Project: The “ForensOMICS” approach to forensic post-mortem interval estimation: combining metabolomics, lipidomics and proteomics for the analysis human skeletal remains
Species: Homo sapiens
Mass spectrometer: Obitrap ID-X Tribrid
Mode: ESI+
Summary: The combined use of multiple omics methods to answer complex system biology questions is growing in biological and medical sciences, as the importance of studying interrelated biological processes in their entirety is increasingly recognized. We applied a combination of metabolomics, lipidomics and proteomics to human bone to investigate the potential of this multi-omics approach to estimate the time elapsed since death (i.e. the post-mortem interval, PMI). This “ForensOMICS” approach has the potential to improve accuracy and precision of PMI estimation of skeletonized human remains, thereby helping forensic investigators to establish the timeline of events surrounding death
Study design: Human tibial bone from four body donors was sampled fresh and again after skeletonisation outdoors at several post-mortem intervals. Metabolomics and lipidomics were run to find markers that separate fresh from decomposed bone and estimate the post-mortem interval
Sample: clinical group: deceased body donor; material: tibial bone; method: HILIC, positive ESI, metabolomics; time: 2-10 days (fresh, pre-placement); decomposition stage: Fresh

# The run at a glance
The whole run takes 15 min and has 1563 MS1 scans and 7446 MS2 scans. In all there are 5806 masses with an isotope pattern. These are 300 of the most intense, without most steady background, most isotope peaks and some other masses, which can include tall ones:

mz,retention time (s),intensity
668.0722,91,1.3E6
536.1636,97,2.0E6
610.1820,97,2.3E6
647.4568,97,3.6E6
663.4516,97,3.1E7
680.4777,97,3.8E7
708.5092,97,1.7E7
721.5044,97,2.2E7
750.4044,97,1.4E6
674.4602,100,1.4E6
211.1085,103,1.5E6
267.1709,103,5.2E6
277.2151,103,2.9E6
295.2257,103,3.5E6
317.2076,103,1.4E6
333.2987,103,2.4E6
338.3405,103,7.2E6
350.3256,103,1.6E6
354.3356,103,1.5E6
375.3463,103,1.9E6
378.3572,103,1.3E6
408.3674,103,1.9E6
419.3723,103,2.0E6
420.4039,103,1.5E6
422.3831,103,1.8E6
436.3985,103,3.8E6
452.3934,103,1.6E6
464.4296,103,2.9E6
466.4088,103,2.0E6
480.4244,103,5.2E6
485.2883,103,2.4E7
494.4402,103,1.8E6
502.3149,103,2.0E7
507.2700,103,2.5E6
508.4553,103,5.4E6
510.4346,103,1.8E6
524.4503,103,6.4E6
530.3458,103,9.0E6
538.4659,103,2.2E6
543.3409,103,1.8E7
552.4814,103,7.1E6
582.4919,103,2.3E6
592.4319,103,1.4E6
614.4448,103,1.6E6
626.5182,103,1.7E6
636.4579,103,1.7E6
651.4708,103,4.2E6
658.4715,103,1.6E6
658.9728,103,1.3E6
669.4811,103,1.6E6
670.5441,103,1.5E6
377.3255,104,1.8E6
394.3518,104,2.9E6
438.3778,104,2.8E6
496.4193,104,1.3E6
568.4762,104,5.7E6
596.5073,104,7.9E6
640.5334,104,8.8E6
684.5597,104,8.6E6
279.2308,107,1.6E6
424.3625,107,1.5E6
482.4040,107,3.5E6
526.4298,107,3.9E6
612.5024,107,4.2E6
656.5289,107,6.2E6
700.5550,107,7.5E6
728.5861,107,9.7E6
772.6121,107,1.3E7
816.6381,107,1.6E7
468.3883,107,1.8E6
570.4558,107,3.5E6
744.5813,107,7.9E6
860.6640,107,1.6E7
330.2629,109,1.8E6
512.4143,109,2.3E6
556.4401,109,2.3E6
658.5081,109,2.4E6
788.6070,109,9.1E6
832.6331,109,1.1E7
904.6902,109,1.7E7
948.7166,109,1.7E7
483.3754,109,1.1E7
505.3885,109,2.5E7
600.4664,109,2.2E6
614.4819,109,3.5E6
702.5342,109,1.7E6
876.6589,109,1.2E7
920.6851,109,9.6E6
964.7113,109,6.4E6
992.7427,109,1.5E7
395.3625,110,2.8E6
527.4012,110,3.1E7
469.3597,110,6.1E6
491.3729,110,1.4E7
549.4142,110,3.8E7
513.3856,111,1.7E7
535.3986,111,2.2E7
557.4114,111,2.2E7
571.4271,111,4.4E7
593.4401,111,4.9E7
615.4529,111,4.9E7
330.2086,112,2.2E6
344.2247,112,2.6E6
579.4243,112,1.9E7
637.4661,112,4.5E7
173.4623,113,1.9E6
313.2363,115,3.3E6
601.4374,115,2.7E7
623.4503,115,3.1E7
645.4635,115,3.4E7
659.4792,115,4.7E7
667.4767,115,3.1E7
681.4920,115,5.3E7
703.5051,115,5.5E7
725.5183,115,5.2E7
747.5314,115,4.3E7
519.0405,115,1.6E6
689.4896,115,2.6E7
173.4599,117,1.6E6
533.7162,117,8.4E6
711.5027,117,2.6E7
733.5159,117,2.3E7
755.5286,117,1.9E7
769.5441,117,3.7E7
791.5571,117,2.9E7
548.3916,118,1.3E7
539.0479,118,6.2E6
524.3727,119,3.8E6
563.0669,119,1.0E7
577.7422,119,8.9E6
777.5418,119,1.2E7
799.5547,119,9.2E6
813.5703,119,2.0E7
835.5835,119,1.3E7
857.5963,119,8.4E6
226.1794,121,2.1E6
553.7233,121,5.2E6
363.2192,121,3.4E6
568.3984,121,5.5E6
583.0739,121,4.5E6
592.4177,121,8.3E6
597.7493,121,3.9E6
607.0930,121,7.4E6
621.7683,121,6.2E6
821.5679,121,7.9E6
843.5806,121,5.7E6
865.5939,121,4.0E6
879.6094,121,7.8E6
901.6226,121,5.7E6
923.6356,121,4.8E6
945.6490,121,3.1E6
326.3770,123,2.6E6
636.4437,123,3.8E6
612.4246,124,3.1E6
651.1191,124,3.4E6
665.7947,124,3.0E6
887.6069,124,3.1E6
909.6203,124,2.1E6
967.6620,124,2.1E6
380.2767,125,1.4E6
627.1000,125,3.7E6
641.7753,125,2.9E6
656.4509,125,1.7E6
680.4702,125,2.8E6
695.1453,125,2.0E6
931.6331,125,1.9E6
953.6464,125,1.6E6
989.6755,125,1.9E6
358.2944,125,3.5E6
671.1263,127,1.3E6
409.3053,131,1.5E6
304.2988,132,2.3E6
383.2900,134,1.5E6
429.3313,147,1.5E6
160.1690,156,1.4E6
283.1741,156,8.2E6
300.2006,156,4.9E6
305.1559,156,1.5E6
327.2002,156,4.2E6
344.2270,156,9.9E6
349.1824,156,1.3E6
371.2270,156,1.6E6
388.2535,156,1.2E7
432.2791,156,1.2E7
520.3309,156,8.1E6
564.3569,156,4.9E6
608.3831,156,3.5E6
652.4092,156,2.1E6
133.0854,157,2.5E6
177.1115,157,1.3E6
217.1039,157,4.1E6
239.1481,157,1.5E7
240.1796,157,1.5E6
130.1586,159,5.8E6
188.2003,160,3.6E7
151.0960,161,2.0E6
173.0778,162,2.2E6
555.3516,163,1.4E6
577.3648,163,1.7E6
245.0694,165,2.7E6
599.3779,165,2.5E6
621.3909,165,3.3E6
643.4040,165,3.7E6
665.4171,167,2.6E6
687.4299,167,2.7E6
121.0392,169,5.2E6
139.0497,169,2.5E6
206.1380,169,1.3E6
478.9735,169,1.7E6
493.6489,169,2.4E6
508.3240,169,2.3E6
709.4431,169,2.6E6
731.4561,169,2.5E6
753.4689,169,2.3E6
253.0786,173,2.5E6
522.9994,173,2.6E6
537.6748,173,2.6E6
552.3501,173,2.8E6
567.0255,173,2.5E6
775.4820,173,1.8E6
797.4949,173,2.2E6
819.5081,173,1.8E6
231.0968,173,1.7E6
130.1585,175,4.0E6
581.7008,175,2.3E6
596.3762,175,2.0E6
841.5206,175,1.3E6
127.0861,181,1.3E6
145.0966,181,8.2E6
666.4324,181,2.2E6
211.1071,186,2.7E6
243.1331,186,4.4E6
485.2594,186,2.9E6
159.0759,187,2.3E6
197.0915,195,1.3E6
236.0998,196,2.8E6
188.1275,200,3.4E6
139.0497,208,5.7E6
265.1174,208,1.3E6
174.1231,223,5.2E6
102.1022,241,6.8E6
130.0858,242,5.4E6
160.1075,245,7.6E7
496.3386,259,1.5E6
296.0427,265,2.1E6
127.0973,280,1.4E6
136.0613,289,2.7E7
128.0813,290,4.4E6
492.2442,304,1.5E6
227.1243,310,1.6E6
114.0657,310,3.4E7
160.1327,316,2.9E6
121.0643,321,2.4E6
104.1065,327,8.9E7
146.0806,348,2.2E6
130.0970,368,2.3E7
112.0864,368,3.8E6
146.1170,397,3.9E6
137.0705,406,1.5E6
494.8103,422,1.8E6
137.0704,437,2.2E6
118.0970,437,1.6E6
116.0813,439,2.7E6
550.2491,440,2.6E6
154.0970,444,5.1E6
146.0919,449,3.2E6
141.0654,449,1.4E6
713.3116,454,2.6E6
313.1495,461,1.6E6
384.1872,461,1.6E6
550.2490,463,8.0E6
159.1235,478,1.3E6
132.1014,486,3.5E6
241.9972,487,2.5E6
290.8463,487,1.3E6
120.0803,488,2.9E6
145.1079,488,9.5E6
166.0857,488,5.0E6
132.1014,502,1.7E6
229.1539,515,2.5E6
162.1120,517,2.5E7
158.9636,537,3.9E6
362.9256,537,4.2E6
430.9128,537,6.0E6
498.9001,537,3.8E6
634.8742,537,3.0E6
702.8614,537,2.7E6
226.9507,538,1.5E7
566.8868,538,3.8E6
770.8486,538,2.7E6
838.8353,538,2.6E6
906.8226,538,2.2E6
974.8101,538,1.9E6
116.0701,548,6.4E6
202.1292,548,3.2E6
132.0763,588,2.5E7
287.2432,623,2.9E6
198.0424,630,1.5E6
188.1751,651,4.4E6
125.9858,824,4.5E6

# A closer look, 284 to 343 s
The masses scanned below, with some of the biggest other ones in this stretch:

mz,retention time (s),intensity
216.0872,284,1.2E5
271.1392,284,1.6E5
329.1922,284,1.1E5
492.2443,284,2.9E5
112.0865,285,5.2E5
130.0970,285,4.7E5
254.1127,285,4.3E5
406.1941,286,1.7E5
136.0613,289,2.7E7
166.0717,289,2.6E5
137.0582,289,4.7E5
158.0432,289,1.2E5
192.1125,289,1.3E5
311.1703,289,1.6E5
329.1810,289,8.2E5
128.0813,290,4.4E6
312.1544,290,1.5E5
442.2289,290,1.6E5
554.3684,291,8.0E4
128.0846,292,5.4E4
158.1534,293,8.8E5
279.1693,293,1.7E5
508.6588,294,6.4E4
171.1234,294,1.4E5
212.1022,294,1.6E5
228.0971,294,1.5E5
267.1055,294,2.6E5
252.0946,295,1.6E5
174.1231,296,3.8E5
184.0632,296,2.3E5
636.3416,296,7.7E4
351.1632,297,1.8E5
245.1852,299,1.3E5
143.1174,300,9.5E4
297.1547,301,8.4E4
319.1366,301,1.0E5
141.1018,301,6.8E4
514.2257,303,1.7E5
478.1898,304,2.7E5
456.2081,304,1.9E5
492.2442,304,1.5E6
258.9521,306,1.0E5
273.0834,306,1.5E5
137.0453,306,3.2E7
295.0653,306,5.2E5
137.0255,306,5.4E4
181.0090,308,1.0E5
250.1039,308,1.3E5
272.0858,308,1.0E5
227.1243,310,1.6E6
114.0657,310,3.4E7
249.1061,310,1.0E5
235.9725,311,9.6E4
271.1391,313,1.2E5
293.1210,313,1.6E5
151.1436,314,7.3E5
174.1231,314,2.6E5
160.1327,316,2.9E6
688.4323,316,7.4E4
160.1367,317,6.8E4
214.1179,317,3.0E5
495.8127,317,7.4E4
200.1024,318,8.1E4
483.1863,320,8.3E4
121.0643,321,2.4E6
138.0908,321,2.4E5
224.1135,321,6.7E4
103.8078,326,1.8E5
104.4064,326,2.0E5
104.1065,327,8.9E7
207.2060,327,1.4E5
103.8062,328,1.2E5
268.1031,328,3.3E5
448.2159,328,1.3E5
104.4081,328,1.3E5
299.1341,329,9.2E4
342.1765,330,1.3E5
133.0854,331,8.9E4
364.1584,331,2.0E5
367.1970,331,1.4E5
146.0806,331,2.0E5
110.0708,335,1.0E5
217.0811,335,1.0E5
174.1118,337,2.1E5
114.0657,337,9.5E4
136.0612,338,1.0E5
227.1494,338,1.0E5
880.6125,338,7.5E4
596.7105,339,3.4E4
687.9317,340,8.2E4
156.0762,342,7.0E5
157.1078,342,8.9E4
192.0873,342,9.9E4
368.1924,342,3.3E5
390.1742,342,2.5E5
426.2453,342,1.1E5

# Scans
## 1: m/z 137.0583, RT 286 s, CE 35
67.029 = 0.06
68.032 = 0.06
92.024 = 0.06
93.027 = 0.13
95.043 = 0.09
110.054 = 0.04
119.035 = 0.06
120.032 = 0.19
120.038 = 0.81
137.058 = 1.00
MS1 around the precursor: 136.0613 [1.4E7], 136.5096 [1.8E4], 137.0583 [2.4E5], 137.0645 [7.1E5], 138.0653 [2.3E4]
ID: Unknown. The spectrum may be mixed.

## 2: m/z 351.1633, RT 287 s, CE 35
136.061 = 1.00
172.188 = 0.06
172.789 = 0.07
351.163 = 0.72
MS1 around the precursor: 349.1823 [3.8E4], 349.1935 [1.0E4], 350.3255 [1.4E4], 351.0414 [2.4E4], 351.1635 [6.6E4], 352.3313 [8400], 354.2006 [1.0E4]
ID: Composition C14H24N4NaO5+; not identified further. Another ion of the same compound would help confirm this.

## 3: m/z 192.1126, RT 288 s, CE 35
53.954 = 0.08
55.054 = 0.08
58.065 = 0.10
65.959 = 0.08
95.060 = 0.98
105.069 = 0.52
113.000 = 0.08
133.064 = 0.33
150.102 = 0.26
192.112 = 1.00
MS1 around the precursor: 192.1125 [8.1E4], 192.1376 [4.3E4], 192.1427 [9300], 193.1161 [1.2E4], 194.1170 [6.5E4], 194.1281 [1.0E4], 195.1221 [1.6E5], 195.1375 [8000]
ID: Composition C10H14N3O+; not identified further. (p = 0.99).
Peak formulas, by exact mass:
192.112: precursor
150.102: C8H12N3+
133.064: C9H9O+
105.069: C8H9+
95.060: C5H7N2+
58.065: C3H8N+
55.054: C4H7+

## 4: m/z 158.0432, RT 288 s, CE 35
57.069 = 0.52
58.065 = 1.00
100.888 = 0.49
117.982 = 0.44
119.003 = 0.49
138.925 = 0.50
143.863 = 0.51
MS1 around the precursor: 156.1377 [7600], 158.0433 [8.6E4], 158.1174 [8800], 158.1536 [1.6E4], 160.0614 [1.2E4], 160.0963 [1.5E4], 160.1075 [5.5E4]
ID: Composition C5H5N5Na+; not identified further. Another ion of the same compound would help confirm this. Some main peaks are unassigned, so the spectrum may be mixed.

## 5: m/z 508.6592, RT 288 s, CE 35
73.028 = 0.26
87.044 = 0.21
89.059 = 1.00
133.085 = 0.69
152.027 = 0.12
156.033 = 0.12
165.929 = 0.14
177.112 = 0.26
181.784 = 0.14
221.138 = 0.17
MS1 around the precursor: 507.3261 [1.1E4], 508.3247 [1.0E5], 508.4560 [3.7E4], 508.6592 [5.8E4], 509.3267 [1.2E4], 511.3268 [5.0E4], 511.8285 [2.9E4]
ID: No annotation. The spectrum may be mixed.

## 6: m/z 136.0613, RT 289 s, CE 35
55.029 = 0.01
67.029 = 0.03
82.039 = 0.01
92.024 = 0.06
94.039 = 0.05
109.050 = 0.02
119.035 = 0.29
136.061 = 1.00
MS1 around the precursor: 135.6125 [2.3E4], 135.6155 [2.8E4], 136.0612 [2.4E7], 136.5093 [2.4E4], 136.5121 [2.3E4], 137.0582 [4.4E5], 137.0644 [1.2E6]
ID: Adenine, C5H5N5, [M+H]+, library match (level 2). SMILES Nc1ncnc2[nH]cnc12.
Peak formulas, by exact mass:
136.061: precursor
119.035: C5H3N4+
109.050: C4H5N4+
94.039: C4H4N3+
92.024: C4H2N3+
82.039: C3H4N3+
67.029: C3H3N2+
55.029: C2H3N2+

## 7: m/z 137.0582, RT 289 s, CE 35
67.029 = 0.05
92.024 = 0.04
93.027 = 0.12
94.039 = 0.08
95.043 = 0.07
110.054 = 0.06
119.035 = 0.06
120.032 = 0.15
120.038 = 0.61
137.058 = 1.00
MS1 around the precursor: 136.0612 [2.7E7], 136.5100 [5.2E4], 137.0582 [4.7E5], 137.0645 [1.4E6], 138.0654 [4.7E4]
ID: No confident match or formula. The spectrum may be mixed.

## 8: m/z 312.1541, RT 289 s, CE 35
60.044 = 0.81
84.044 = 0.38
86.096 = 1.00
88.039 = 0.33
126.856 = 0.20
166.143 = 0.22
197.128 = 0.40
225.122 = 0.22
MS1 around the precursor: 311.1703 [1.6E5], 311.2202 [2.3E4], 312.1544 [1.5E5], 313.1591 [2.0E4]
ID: Composition C14H22N3O5+; not identified further. (p = 1.00).
Peak formulas, by exact mass:
225.122: C11H17N2O3+
197.128: C10H17N2O2+
88.039: C3H6NO2+
86.096: C5H12N+
84.044: C4H6NO+
60.044: C2H6NO+

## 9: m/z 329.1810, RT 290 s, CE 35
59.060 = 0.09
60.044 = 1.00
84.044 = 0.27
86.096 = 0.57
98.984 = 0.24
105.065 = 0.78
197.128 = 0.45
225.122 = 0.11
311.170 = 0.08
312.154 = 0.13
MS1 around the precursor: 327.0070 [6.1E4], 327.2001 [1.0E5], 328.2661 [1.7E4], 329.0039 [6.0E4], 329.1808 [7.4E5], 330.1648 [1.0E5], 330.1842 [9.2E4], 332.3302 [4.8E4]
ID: Likely formula C14H24N4O5 ([M+H]+, ion C14H25N4O5+). (p = 0.96).
Ranked candidates for C14H24N4O5 [M+H]+:
CC(C)CC(NC(=O)C1CCC(=O)N1)C(=O)NC(CO)C(N)=O (in silico) 0.15
other 0.85
Peak formulas, by exact mass:
312.154: C14H22N3O5+
311.170: C14H23N4O4+
225.122: C11H17N2O3+
197.128: C10H17N2O2+
105.065: C3H9N2O2+
86.096: C5H12N+
84.044: C4H6NO+
60.044: C2H6NO+
59.060: C2H7N2+

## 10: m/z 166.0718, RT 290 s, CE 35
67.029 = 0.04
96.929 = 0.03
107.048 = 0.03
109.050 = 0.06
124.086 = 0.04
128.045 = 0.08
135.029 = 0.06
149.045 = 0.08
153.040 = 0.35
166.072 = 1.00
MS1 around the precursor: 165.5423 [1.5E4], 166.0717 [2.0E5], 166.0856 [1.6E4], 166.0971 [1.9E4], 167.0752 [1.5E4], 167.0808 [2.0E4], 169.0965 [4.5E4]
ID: Likely formula C6H7N5O ([M+H]+, ion C6H8N5O+).

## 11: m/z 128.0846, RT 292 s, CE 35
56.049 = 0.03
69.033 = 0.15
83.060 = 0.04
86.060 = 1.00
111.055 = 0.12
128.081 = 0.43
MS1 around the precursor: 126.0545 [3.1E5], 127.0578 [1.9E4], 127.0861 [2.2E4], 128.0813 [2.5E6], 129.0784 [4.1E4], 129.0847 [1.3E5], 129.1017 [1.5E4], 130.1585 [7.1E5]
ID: Unknown. The spectrum may be mixed.

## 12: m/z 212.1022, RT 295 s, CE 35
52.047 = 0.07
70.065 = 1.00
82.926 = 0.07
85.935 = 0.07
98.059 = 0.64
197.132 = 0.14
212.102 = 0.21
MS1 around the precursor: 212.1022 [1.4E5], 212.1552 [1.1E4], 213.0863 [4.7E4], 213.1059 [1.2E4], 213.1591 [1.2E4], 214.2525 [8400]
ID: Composition C9H14N3O3+; not identified further. (p = 1.00).
Peak formulas, by exact mass:
212.102: precursor
98.059: C5H8NO+
70.065: C4H8N+

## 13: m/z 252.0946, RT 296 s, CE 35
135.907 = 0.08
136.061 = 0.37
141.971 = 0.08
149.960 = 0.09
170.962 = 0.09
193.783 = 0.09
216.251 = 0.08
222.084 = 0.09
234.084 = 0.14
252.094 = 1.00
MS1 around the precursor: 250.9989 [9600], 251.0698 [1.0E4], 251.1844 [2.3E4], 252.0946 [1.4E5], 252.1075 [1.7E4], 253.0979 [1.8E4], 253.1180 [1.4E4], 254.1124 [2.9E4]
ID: Mass differences fit H2O to 234.084, CH2O to 222.084.

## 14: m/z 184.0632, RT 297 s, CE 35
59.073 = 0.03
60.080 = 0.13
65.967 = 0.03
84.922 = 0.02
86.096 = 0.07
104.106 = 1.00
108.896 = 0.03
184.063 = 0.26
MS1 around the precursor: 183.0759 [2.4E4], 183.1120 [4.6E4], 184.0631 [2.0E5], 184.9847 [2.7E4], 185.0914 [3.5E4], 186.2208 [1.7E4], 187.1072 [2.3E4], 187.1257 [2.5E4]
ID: Composition C5H14NO4S+; not identified further. (p = 1.00).
Peak formulas, by exact mass:
184.063: precursor
104.106: C5H14NO+
86.096: C5H12N+
60.080: C3H10N+

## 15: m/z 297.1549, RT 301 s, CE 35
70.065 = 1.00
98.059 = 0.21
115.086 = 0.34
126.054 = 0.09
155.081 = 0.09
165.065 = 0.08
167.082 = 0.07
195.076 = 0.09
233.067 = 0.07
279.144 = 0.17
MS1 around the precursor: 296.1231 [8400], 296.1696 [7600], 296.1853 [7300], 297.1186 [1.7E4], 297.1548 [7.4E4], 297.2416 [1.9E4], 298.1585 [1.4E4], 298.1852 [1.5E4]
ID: Likely formula C13H20N4O4 ([M+H]+, ion C13H21N4O4+). (p = 0.97).
Ranked candidates for C13H20N4O4 [M+H]+:
NC(=O)C1CCCN1C(=O)CNC(=O)C1CCCN1C=O (in silico) 0.13
CC(NC(=O)C1CCC(=O)N1)C(=O)N1CCCC1C(N)=O 0.04
other 0.83
Peak formulas, by exact mass:
279.144: C13H19N4O3+
195.076: C9H11N2O3+
165.065: C8H9N2O2+
155.081: C7H11N2O2+
126.054: C6H8NO2+
115.086: C5H11N2O+
98.059: C5H8NO+
70.065: C4H8N+

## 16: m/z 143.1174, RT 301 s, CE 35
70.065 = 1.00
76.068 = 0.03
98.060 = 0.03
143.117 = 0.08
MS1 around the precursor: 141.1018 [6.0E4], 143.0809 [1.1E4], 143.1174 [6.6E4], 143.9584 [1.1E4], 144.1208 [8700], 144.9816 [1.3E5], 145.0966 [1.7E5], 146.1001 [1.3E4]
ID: Composition C7H15N2O+; not identified further. (p = 0.98).
Ranked candidates for C7H14N2O [M+H]+:
N,N-dimethylpyrrolidine-2-carboxamide, CN(C)C(=O)C1CCCN1 0.17
other 0.83
Peak formulas, by exact mass:
143.117: precursor
70.065: C4H8N+

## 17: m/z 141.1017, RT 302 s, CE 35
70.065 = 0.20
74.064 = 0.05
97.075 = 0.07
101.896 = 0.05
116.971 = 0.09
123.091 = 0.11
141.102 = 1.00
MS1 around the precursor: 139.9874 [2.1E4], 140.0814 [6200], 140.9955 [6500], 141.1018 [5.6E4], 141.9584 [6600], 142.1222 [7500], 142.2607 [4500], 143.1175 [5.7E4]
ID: Composition C7H13N2O+; not identified further. (p = 0.98).
Ranked candidates for C7H12N2O [M+H]+:
OC1CN=C2CCCN2C1 (in silico) 0.09
CC1=NCCN=C1C(C)O (in silico) 0.06
C1=CN(C2COC2)CCN1 (in silico) 0.03
other 0.82
Peak formulas, by exact mass:
141.102: precursor
123.091: C7H11N2+
97.075: C5H9N2+
70.065: C4H8N+

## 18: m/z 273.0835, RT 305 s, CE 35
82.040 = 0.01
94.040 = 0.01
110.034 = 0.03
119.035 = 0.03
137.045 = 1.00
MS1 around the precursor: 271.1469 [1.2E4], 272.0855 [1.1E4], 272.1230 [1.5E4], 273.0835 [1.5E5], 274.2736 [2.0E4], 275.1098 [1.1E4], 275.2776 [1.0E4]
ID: Composition C10H9N8O2+; not identified further. (p = 0.98). Class: Imidazopyrimidines.
Peak formulas, by exact mass:
137.045: C5H5N4O+

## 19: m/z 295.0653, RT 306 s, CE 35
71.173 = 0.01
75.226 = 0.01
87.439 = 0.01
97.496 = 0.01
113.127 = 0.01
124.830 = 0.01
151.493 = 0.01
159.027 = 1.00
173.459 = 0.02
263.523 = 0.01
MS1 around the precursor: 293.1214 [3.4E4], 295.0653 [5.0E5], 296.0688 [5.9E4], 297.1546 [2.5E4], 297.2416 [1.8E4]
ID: Tentatively Allopurinol, Oc1ncnc2n[nH]cc12 or a related isomer (C5H4N4O, [2M+Na]+). Another ion of the same compound would help confirm this. (p = 0.55).
Peak formulas, by exact mass:
159.027: C5H4N4NaO+

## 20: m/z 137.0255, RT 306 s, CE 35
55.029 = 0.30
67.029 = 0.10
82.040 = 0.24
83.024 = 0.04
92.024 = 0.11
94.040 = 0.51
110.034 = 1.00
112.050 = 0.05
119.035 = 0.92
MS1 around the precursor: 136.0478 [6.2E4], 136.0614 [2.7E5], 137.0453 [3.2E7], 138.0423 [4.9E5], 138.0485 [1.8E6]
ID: Unknown. The spectrum may be mixed.

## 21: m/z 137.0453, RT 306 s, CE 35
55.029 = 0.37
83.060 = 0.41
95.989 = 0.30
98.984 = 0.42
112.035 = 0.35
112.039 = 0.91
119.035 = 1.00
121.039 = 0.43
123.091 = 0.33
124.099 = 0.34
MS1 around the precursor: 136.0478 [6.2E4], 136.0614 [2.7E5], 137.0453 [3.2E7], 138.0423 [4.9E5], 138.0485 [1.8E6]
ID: Elutes with scan 19, and together they fit one molecule, C5H4N4O, as [2M+Na]+ there and [M+H]+ here. Tentatively Allopurinol, Oc1ncnc2n[nH]cc12 or a related isomer (C5H4N4O, [M+H]+). Some main peaks are unassigned, so the spectrum may be mixed.

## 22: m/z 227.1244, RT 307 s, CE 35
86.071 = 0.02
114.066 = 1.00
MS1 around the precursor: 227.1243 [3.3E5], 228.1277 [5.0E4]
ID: Composition C8H15N6O2+; not identified further. (p = 0.99).
Peak formulas, by exact mass:
114.066: C4H8N3O+

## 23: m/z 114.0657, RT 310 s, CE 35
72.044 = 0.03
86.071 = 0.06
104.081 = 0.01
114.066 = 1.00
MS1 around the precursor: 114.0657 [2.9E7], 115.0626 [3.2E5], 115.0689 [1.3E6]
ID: Composition C4H8N3O+; not identified further. Possibly formed in the source. (p = 1.00).
Peak formulas, by exact mass:
114.066: precursor
86.071: C3H8N3+
72.044: C3H6NO+

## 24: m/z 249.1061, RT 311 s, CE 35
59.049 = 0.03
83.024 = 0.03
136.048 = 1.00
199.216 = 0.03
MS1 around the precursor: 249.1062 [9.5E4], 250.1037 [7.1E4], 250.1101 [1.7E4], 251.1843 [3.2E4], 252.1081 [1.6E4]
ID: Appears at about the same time as scan 23, and together they fit one molecule, C4H7N3O, as [M+H]+ there and [2M+Na]+ here. That would make the ion C8H14N6NaO2+.
Peak formulas, by exact mass:
136.048: C4H7N3NaO+

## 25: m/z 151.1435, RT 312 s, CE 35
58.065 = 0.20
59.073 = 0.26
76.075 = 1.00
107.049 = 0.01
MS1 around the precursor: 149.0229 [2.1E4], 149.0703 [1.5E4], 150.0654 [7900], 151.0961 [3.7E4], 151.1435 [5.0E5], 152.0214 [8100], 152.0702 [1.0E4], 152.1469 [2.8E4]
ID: Composition C6H19N2O2+; not identified further. (p = 1.00).
Peak formulas, by exact mass:
76.075: C3H10NO+
58.065: C3H8N+

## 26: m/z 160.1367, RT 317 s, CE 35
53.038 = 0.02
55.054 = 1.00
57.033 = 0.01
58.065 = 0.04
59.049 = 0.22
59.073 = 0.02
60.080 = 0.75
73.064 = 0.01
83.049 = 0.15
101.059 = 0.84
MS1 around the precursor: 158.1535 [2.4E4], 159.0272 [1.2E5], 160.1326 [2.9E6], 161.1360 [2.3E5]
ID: Not annotated. The spectrum may be mixed.

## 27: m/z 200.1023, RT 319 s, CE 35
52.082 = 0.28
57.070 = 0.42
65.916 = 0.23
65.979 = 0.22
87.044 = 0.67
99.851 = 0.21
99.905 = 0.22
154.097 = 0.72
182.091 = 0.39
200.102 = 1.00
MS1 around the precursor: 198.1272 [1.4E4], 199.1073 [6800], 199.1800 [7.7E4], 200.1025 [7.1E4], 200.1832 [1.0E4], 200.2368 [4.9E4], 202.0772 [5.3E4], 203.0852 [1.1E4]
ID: Tentative composition C8H14N3O3+. (p = 0.83).
Peak formulas, by exact mass:
200.102: precursor
182.091: C8H12N3O2+
154.097: C7H12N3O+
87.044: C4H7O2+
57.070: C4H9+

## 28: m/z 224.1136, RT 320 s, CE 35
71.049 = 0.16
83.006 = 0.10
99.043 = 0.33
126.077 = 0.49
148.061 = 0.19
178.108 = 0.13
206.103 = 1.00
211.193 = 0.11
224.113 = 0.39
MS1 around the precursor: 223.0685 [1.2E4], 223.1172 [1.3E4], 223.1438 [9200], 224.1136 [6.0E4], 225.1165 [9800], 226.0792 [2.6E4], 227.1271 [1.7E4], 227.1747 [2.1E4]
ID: Likely formula C9H13N5O2 ([M+H]+, ion C9H14N5O2+). (p = 0.91).
Ranked candidates for C9H13N5O2 [M+H]+:
CC(=O)CCC(=O)Nc1c(N)ncnc1N (in silico) 0.19
other 0.81
Peak formulas, by exact mass:
224.113: precursor
206.103: C9H12N5O+
178.108: C8H12N5+
148.061: C6H6N5+
99.043: C5H7O2+
71.049: C4H7O+

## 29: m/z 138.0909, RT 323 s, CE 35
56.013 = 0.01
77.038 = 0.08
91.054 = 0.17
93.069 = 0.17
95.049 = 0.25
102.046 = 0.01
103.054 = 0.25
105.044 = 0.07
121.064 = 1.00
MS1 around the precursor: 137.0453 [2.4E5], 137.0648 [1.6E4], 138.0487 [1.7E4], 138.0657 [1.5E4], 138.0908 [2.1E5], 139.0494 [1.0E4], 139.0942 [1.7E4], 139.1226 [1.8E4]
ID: Composition C8H12NO+; not identified further. (p = 1.00).
Peak formulas, by exact mass:
121.064: C8H9O+
103.054: C8H7+
95.049: C6H7O+
93.069: C7H9+
91.054: C7H7+
77.038: C6H5+

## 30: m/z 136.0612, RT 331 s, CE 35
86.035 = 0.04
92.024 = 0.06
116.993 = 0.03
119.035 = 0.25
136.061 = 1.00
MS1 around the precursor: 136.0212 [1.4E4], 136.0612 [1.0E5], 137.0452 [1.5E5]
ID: Composition C5H6N5+; not identified further. (p = 1.00).
Peak formulas, by exact mass:
136.061: precursor
119.035: C5H3N4+
92.024: C4H2N3+

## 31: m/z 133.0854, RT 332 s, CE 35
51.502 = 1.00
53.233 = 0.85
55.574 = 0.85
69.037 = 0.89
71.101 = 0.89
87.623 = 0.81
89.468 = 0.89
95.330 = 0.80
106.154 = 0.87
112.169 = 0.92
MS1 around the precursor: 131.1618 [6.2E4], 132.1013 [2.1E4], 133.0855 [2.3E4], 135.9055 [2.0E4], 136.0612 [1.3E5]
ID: Tentative composition C6H13O3+. Possibly formed in the source. Some main peaks are unassigned, so the spectrum may be mixed.

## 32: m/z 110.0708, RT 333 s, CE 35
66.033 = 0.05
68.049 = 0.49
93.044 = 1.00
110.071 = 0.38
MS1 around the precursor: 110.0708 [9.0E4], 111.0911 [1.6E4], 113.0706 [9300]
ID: Likely formula C5H7N3 ([M+H]+, ion C5H8N3+). (p = 0.99).
Ranked candidates for C5H7N3 [M+H]+:
Brunfelsamidine (Pyrrole-3-carboxamidine), NC(N)=C1C=CN=C1 0.15
5-imino-4-methylpyrrol-2-amine, CC1=CC(N)=NC1=N 0.04
pyrrole-1-carboximidamide, N=C(N)n1cccc1 0.03
other 0.78
Peak formulas, by exact mass:
110.071: precursor
93.044: C5H5N2+
68.049: C4H6N+
66.033: C4H4N+

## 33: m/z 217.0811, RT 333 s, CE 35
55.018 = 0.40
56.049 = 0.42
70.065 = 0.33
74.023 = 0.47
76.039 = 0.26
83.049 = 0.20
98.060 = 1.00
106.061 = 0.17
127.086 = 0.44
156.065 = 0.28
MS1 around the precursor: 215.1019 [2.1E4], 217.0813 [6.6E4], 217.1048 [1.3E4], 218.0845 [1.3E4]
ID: Composition C8H13N2O5+; not identified further. (p = 0.99).
Peak formulas, by exact mass:
156.065: C7H10NO3+
127.086: C6H11N2O+
98.060: C5H8NO+
83.049: C5H7O+
76.039: C2H6NO2+
74.023: C2H4NO2+
70.065: C4H8N+
56.049: C3H6N+
55.018: C3H3O+

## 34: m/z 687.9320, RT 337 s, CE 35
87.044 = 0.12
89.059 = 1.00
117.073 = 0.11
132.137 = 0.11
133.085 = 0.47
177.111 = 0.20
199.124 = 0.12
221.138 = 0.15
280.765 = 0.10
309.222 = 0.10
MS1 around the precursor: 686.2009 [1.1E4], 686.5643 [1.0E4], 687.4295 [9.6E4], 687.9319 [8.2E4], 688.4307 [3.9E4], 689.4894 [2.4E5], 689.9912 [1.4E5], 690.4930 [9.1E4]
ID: No annotation. The spectrum may be mixed.

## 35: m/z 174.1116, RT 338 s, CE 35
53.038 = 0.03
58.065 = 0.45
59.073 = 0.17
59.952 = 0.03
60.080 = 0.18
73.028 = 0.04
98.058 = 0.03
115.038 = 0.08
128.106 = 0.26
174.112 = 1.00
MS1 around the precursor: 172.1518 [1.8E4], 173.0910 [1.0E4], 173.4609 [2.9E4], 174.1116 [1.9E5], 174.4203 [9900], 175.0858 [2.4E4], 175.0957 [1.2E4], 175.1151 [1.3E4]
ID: Composition C8H16NO3+; not identified further. (p = 0.99).
Ranked candidates:
5-oxo-2-(trimethylazaniumyl)pentanoate, C[N+](C)(C)C(CCC=O)C(=O)[O-] as [M+H]+ 0.08
C[N+](C)(C)CC(=O)CCC(=O)O as [M]+ (in silico) 0.03
other 0.89
Peak formulas, by exact mass:
174.112: precursor
128.106: C7H14NO+
115.038: C5H7O3+
73.028: C3H5O2+
60.080: C3H10N+
58.065: C3H8N+
53.038: C4H5+

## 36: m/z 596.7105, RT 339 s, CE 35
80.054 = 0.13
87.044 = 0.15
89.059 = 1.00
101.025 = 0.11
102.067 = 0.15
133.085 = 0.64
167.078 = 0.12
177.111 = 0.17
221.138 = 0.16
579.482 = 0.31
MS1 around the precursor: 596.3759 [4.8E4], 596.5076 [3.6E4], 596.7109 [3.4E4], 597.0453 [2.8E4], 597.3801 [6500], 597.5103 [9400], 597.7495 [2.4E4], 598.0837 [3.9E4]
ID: Unknown. The spectrum may be mixed.

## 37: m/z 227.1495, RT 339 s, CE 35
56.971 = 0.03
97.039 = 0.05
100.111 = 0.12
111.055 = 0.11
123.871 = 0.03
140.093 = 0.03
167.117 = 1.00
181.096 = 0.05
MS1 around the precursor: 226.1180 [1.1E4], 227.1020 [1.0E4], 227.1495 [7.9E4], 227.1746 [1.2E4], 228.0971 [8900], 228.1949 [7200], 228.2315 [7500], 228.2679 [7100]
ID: Tentative composition C10H19N4O2+. (p = 0.83).
Peak formulas, by exact mass:
181.096: C9H13N2O2+
167.117: C9H15N2O+
111.055: C5H7N2O+
100.111: C6H14N+
97.039: C4H5N2O+

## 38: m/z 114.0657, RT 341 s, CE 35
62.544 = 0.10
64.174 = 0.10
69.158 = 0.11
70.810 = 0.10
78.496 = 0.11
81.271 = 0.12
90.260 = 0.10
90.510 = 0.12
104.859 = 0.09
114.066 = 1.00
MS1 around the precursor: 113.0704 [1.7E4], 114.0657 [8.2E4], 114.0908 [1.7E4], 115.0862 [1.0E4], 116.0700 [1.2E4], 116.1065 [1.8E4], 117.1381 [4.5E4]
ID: Tentative composition C4H8N3O+. This scan alone may not settle the call.

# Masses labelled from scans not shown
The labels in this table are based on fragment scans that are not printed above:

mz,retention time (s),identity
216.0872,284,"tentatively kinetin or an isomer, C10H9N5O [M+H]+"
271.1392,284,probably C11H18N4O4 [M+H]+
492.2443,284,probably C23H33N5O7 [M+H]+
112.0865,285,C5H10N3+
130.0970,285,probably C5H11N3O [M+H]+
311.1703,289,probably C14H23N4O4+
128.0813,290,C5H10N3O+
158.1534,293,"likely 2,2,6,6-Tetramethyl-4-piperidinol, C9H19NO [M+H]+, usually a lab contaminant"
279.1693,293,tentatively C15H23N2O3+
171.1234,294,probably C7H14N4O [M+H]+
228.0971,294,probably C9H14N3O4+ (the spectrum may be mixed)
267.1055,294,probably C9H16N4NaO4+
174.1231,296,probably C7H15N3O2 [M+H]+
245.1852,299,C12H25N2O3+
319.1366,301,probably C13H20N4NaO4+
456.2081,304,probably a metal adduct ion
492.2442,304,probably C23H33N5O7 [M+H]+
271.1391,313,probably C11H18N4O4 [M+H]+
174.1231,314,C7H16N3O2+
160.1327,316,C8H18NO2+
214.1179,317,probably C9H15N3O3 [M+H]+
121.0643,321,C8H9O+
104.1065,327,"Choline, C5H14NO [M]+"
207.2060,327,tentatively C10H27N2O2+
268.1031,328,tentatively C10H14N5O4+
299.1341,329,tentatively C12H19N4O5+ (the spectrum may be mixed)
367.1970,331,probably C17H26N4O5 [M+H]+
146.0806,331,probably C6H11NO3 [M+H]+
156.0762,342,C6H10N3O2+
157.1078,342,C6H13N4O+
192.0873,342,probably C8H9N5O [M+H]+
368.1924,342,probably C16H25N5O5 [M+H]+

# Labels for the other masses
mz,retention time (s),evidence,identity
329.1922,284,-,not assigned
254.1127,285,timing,probably [M+H-NH3]+ of the molecule that gives 271.1392 (C11H18N4O4)
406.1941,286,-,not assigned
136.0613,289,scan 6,"putatively Adenine, C5H5N5 [M+H]+"
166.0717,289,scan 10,probably C6H7N5O [M+H]+
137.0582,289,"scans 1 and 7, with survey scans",probably an isotope peak of 136.0613
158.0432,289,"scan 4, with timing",probably [M+Na]+ of the molecule that gives 136.0613 (putatively Adenine)
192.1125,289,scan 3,C10H14N3O+
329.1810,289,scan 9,probably C14H24N4O5 [M+H]+
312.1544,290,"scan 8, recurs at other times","C14H22N3O5+ (perhaps background, or a peak's tail)"
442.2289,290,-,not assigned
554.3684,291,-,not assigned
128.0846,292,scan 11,not assigned
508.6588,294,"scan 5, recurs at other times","not assigned (perhaps background, or a peak's tail)"
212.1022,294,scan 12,C9H14N3O3+
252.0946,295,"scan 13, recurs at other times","not assigned (perhaps background, or a peak's tail)"
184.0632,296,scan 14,C5H14NO4S+
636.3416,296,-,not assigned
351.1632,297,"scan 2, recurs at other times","probably C14H24N4NaO5+ (perhaps background, or a peak's tail)"
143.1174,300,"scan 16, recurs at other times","C7H15N2O+ (perhaps background, or a peak's tail)"
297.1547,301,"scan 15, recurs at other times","probably C13H20N4O4 [M+H]+ (perhaps background, or a peak's tail)"
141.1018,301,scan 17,C7H13N2O+
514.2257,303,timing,probably [M+Na]+ of the molecule that gives 492.2442 (C23H33N5O7)
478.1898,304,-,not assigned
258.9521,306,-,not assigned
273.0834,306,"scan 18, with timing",probably [2M+H]+ of the molecule that gives 137.0453 (tentatively Allopurinol or an isomer)
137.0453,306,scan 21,"tentatively Allopurinol or an isomer, C5H4N4O [M+H]+ (the spectrum may be mixed)"
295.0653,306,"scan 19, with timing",probably [2M+Na]+ of the molecule that gives 137.0453 (tentatively Allopurinol or an isomer)
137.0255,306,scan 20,not assigned
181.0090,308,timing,probably [M+2Na-H]+ of the molecule that gives 137.0453 (tentatively Allopurinol or an isomer)
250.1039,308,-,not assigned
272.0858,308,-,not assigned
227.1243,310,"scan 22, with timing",probably [2M+H]+ of the molecule that gives 114.0657 (C4H7N3O)
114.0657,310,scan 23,"C4H8N3O+, which with 227.1243 and 249.1061 fits [M+H]+ of C4H7N3O"
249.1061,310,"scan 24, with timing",probably [2M+Na]+ of the molecule that gives 114.0657 (C4H7N3O)
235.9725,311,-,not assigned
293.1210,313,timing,probably [M+Na]+ of the molecule that gives 271.1391 (C11H18N4O4)
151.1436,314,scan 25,C6H19N2O2+
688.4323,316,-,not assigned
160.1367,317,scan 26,not assigned
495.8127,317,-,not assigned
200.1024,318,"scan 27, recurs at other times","tentatively C8H14N3O3+ (perhaps background, or a peak's tail)"
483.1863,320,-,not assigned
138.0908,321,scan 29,C8H12NO+
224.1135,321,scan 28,probably C9H13N5O2 [M+H]+
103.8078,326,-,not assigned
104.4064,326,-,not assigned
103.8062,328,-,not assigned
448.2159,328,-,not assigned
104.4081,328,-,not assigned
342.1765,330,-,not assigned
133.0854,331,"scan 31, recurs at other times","tentatively C6H13O3+ (the spectrum may be mixed) (perhaps background, or a peak's tail)"
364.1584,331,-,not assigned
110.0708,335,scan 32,probably C5H7N3 [M+H]+
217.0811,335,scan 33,C8H13N2O5+
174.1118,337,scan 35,C8H16NO3+
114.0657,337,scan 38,tentatively C4H8N3O+
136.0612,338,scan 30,C5H6N5+
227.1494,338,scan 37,tentatively C10H19N4O2+
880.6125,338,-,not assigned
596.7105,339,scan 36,not assigned
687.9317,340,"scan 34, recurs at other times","not assigned (perhaps background, or a peak's tail)"
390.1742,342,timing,probably [M+Na]+ of the molecule that gives 368.1924 (C16H25N5O5)
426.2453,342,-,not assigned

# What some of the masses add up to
- At 284 s, 2 masses probably come from one molecule, C11H18N4O4: 271.1392 [M+H]+ and 254.1127 [M+H-NH3]+.
- At 289 s, 2 masses probably come from one molecule, putatively Adenine (C5H5N5): 136.0613 [M+H]+ and 158.0432 [M+Na]+.
- At 304 s, 2 masses probably come from one molecule, C23H33N5O7: 492.2442 [M+H]+ and 514.2257 [M+Na]+.
- At 306 s, 4 masses probably come from one molecule, tentatively Allopurinol or an isomer (C5H4N4O): 137.0453 [M+H]+, 181.0090 [M+2Na-H]+, 273.0834 [2M+H]+ and 295.0653 [2M+Na]+.
- At 310 s, 3 masses probably come from one molecule, C4H7N3O: 114.0657 [M+H]+, 227.1243 [2M+H]+ and 249.1061 [2M+Na]+.
- At 313 s, 2 masses probably come from one molecule, C11H18N4O4: 271.1391 [M+H]+ and 293.1210 [M+Na]+.
- At 342 s, 2 masses probably come from one molecule, C16H25N5O5: 368.1924 [M+H]+ and 390.1742 [M+Na]+.